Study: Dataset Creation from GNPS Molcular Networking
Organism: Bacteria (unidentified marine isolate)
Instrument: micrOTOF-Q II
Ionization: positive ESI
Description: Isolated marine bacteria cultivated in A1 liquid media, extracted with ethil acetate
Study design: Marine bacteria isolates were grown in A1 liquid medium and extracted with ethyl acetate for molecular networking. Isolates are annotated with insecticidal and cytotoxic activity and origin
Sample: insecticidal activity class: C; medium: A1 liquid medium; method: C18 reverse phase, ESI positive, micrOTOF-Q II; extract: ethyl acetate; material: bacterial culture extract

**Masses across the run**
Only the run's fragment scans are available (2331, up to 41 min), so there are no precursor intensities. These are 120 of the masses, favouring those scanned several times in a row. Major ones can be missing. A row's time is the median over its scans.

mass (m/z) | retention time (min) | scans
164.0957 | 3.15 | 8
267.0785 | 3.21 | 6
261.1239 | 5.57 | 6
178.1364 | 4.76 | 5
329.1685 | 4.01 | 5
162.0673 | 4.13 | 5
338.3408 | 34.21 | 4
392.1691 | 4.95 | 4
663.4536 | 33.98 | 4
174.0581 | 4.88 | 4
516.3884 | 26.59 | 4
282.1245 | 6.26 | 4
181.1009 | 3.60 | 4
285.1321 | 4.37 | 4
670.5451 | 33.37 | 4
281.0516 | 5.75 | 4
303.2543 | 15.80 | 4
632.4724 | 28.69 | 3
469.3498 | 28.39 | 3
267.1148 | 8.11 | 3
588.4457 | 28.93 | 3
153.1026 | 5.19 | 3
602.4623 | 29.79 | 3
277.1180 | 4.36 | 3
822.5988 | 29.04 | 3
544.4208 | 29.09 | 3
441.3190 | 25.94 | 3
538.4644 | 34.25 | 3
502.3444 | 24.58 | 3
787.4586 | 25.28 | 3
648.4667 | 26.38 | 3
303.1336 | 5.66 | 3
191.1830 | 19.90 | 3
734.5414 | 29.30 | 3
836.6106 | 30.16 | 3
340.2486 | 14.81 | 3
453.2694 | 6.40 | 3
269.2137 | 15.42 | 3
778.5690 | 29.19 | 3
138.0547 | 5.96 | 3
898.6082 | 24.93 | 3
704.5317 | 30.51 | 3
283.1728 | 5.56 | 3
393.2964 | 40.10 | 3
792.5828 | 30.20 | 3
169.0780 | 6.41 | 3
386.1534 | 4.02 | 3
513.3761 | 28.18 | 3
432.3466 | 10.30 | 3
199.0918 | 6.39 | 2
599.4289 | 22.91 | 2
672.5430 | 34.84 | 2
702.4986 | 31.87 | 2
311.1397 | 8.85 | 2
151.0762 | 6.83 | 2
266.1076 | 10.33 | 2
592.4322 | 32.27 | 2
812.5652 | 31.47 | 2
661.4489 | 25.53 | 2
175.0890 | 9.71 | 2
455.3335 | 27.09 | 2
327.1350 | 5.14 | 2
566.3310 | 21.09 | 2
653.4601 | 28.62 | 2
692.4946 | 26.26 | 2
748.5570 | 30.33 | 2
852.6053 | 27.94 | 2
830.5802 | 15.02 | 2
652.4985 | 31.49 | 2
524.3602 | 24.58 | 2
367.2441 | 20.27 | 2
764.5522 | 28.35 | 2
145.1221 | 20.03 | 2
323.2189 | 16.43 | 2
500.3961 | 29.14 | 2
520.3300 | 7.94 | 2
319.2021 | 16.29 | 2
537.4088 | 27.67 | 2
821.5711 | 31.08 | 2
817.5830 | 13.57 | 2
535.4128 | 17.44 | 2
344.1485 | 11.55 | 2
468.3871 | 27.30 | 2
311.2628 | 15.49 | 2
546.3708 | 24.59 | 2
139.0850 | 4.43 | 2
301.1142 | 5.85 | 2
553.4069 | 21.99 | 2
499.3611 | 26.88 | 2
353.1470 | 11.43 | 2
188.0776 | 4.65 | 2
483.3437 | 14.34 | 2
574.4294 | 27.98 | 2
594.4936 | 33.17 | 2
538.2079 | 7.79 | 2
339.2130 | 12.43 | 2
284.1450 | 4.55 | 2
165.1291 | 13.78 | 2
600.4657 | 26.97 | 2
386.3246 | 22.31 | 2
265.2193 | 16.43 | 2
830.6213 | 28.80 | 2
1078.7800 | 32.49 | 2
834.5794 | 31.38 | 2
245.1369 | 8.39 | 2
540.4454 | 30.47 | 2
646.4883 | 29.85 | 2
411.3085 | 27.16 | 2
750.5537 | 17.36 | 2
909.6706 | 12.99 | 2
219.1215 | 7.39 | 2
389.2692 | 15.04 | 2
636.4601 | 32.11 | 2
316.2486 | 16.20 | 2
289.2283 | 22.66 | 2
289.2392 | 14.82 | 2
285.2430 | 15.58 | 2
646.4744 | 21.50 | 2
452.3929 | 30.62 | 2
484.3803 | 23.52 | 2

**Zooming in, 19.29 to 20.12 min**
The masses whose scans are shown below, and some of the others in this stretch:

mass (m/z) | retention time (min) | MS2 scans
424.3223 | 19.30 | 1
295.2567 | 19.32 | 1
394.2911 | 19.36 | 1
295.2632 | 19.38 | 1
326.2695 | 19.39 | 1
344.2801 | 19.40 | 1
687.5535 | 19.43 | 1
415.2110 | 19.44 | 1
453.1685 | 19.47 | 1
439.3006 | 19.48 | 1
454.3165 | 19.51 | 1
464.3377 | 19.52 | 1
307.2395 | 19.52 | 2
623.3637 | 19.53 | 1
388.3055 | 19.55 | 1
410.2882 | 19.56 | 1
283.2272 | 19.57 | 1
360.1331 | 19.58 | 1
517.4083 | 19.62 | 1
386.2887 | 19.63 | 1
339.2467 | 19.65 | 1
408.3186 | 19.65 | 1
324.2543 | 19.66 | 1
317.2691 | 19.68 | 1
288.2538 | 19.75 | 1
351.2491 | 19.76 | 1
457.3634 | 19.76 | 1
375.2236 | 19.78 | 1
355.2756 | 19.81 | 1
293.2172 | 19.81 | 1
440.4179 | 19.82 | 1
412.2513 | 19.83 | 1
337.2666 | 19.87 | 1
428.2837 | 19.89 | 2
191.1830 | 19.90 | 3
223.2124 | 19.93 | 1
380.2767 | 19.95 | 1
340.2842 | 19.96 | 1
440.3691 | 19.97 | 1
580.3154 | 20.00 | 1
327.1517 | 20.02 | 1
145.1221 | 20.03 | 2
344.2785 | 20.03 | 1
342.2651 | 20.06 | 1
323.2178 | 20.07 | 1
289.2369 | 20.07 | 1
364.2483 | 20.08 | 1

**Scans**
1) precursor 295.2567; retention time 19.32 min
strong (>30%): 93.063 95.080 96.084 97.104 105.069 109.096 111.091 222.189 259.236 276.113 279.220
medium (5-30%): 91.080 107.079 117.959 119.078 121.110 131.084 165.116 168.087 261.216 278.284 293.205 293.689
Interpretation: Precursor loses 2 H2O to 259.236. Fragments with one fitting formula: 107.079 C3H11N2O2+.

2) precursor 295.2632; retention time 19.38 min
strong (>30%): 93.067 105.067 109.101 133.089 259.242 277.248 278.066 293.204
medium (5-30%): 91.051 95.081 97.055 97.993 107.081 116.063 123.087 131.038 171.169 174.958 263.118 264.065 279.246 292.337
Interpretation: Precursor loses 2 H2O to 259.242. Fragments with one fitting formula: 109.101 C8H13+.

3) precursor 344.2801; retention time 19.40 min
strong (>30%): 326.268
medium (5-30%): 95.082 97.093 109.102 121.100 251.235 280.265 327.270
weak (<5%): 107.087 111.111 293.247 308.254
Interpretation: Ion formula C19H38NO4+; adduct and structure open. (p = 1.00).
Assigned peaks: 109.102 C8H13+ | 121.100 C9H13+ | 251.235 C17H31O+ (loss of C2H7NO3) | 280.265 C18H34NO+ (loss of CH2O2 + H2O) | 308.254 C19H34NO2+ (loss of 2 H2O) | 326.268 C19H36NO3+ (loss of H2O)

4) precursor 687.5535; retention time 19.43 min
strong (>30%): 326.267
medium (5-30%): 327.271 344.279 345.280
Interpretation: Ion formula C38H75N2O8+; adduct and structure open. (p = 0.92). Likely class: Carboxylic acids and derivatives. This ion alone may not settle the call.
Assigned peaks: 326.267 C19H36NO3+ | 344.279 C19H38NO4+

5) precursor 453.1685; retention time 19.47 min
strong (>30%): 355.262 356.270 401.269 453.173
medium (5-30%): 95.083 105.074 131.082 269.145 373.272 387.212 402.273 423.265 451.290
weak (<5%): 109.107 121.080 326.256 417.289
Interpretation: Best ion formula, uncertain: C24H30KO6+. This ion alone may not settle the call. Much of the strong signal is not assigned to this ion.

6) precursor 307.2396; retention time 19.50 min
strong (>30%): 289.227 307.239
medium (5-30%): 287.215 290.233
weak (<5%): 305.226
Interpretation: Best ion formula, uncertain: C16H36O3P+. (p = 0.66)

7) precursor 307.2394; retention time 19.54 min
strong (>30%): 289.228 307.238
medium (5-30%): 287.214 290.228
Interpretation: Candidate ion formulas, none certain: C18H31N2O2+, score 0.62. The first would be C18H30N2O2 as [M+H]+. Precursor loses H2O to 289.228.

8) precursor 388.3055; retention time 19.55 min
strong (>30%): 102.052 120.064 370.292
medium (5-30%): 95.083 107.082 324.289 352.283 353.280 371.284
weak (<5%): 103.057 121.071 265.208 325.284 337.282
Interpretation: Likely formula C21H41NO5 ([M+H]+, ion C21H42NO5+). (p = 0.94). Likely class: Carboxylic acids and derivatives.
Assigned peaks: 120.064 C4H10NO3+ | 324.289 C20H38NO2+ (loss of CH2O2 + H2O) | 352.283 C21H38NO3+ (loss of 2 H2O) | 370.292 C21H40NO4+ (loss of H2O)

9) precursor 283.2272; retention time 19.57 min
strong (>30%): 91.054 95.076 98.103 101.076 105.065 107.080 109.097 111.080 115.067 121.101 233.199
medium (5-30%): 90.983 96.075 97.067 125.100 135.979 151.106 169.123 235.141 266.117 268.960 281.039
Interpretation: Fragments with one fitting formula: 169.123 C10H17O2+, 121.101 C9H13+.

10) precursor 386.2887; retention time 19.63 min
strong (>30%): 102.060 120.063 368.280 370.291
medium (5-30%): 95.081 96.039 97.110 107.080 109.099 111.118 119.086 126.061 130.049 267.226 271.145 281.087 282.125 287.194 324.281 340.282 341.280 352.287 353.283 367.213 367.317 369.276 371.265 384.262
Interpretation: Best ion formula, uncertain: C21H40NO5+. (p = 0.63).
Assigned peaks: 109.099 C8H13+ | 119.086 C9H11+ | 120.063 C4H10NO3+ | 130.049 C5H8NO3+ | 340.282 C20H38NO3+ (loss of CH2O2) | 368.280 C21H38NO4+ (loss of H2O)

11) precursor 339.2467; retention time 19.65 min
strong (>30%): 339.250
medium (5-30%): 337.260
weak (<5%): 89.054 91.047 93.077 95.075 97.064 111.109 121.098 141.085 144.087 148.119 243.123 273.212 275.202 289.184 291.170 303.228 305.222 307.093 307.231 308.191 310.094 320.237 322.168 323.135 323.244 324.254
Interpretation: Best ion formula, uncertain: C18H36NaO4+. This ion alone may not settle the call.

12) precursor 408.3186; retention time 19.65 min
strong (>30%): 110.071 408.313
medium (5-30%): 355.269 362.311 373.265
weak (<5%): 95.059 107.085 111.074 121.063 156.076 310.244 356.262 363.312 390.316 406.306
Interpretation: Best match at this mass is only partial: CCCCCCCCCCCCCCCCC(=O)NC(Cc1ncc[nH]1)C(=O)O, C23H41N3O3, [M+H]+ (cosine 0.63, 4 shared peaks). Candidate ion formulas, none certain: C23H42N3O3+, score 0.16. Precursor loses CH2O2 to 362.311.

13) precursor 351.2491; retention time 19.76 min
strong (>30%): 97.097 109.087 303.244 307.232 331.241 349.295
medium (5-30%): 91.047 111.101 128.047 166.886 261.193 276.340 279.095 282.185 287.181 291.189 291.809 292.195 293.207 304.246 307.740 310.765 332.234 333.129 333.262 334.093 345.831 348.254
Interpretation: Precursor loses HF to 331.241, CH4S to 303.244.

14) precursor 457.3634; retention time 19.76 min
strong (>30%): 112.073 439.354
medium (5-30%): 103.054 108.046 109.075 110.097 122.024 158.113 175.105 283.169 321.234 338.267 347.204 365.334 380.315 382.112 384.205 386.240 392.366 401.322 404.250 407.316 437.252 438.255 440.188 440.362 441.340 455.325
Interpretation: Precursor loses H2O to 439.354. Fragments with one fitting formula: 110.097 C7H12N+.

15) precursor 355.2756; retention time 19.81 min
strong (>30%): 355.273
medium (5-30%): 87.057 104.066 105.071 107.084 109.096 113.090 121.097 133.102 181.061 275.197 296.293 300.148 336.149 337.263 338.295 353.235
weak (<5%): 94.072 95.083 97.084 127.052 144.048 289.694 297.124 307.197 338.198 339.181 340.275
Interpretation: Precursor loses H2O to 337.263. Fragments with one fitting formula: 87.057 C3H7N2O+.

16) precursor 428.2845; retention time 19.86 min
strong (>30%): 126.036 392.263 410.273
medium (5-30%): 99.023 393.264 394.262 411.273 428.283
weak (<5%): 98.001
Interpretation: Precursor loses H2O to 410.273, 2 H2O to 392.263.

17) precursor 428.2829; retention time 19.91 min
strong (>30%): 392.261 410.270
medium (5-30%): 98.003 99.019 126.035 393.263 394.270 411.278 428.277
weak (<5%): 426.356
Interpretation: Precursor loses H2O to 410.270, 2 H2O to 392.261.

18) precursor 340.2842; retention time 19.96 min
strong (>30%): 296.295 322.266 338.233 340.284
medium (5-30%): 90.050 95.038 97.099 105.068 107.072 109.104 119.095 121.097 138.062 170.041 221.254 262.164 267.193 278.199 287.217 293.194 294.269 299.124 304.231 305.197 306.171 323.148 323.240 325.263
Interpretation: Best ion formula, uncertain: C20H38NO3+.

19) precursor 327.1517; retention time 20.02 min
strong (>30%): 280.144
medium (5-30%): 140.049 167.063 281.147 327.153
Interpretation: Candidate ion formulas, none certain: C15H23N2O6+, score 0.15.

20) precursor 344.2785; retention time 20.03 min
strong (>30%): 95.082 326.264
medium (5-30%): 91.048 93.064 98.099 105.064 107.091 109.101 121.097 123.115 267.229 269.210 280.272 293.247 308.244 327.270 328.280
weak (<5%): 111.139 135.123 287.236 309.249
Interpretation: Best ion formula, uncertain: C19H38NO4+.

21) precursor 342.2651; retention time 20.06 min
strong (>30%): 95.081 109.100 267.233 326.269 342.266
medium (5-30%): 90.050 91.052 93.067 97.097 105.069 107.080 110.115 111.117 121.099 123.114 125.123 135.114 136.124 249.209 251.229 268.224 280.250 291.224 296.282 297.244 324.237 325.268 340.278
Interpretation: Best ion formula, uncertain: C19H36NO4+.

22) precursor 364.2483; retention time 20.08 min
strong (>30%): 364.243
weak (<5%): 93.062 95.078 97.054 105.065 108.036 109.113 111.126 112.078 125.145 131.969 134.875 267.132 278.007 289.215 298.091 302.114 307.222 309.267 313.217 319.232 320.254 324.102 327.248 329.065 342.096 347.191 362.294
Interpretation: Best ion formula, uncertain: C19H35NNaO4+. This ion alone may not settle the call.

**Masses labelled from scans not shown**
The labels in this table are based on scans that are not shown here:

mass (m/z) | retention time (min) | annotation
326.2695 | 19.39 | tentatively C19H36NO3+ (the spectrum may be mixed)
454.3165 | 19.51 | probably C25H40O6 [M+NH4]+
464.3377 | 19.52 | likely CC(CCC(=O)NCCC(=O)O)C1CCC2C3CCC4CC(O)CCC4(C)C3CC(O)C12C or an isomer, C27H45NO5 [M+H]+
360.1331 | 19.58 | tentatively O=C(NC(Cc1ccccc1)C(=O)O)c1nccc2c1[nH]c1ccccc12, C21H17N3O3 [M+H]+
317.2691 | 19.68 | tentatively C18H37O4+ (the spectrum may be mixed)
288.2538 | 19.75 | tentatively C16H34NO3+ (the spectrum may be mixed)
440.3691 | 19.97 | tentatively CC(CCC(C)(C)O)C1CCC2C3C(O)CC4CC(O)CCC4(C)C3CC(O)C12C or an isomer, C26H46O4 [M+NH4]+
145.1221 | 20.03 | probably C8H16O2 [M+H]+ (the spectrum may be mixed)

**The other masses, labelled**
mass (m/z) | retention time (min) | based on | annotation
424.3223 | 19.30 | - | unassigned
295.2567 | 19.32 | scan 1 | unassigned
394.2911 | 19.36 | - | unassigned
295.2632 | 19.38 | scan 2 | unassigned
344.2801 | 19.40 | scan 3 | C19H38NO4+
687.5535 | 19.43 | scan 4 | probably C38H75N2O8+
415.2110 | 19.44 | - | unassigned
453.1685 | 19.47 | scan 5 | tentatively C24H30KO6+ (the spectrum may be mixed)
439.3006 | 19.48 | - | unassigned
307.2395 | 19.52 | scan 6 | tentatively C16H36O3P+
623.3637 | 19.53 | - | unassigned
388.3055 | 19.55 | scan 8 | probably C21H41NO5 [M+H]+
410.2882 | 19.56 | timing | probably [M+Na]+ of the molecule that gives 388.3055 (C21H41NO5)
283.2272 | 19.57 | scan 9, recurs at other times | unassigned (perhaps background, or a peak's tail)
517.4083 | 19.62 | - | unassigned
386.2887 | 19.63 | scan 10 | tentatively C21H40NO5+
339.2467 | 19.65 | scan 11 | tentatively C18H36NaO4+
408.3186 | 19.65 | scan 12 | unassigned
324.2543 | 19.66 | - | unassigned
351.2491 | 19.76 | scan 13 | unassigned
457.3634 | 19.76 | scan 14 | unassigned
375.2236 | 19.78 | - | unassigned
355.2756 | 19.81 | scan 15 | unassigned
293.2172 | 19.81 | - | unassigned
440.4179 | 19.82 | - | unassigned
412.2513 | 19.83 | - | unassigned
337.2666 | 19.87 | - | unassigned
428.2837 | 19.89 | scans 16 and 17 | unassigned
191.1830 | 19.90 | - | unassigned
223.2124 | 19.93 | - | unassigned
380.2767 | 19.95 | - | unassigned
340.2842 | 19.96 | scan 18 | tentatively C20H38NO3+
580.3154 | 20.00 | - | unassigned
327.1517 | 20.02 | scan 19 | unassigned
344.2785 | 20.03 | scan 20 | tentatively C19H38NO4+
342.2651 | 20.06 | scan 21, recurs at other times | tentatively C19H36NO4+ (perhaps background, or a peak's tail)
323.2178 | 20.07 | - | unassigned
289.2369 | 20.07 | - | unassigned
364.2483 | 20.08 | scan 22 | tentatively C19H35NNaO4+

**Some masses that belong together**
- At 19.55 min, 2 masses probably come from one molecule, C21H41NO5: 388.3055 [M+H]+ and 410.2882 [M+Na]+.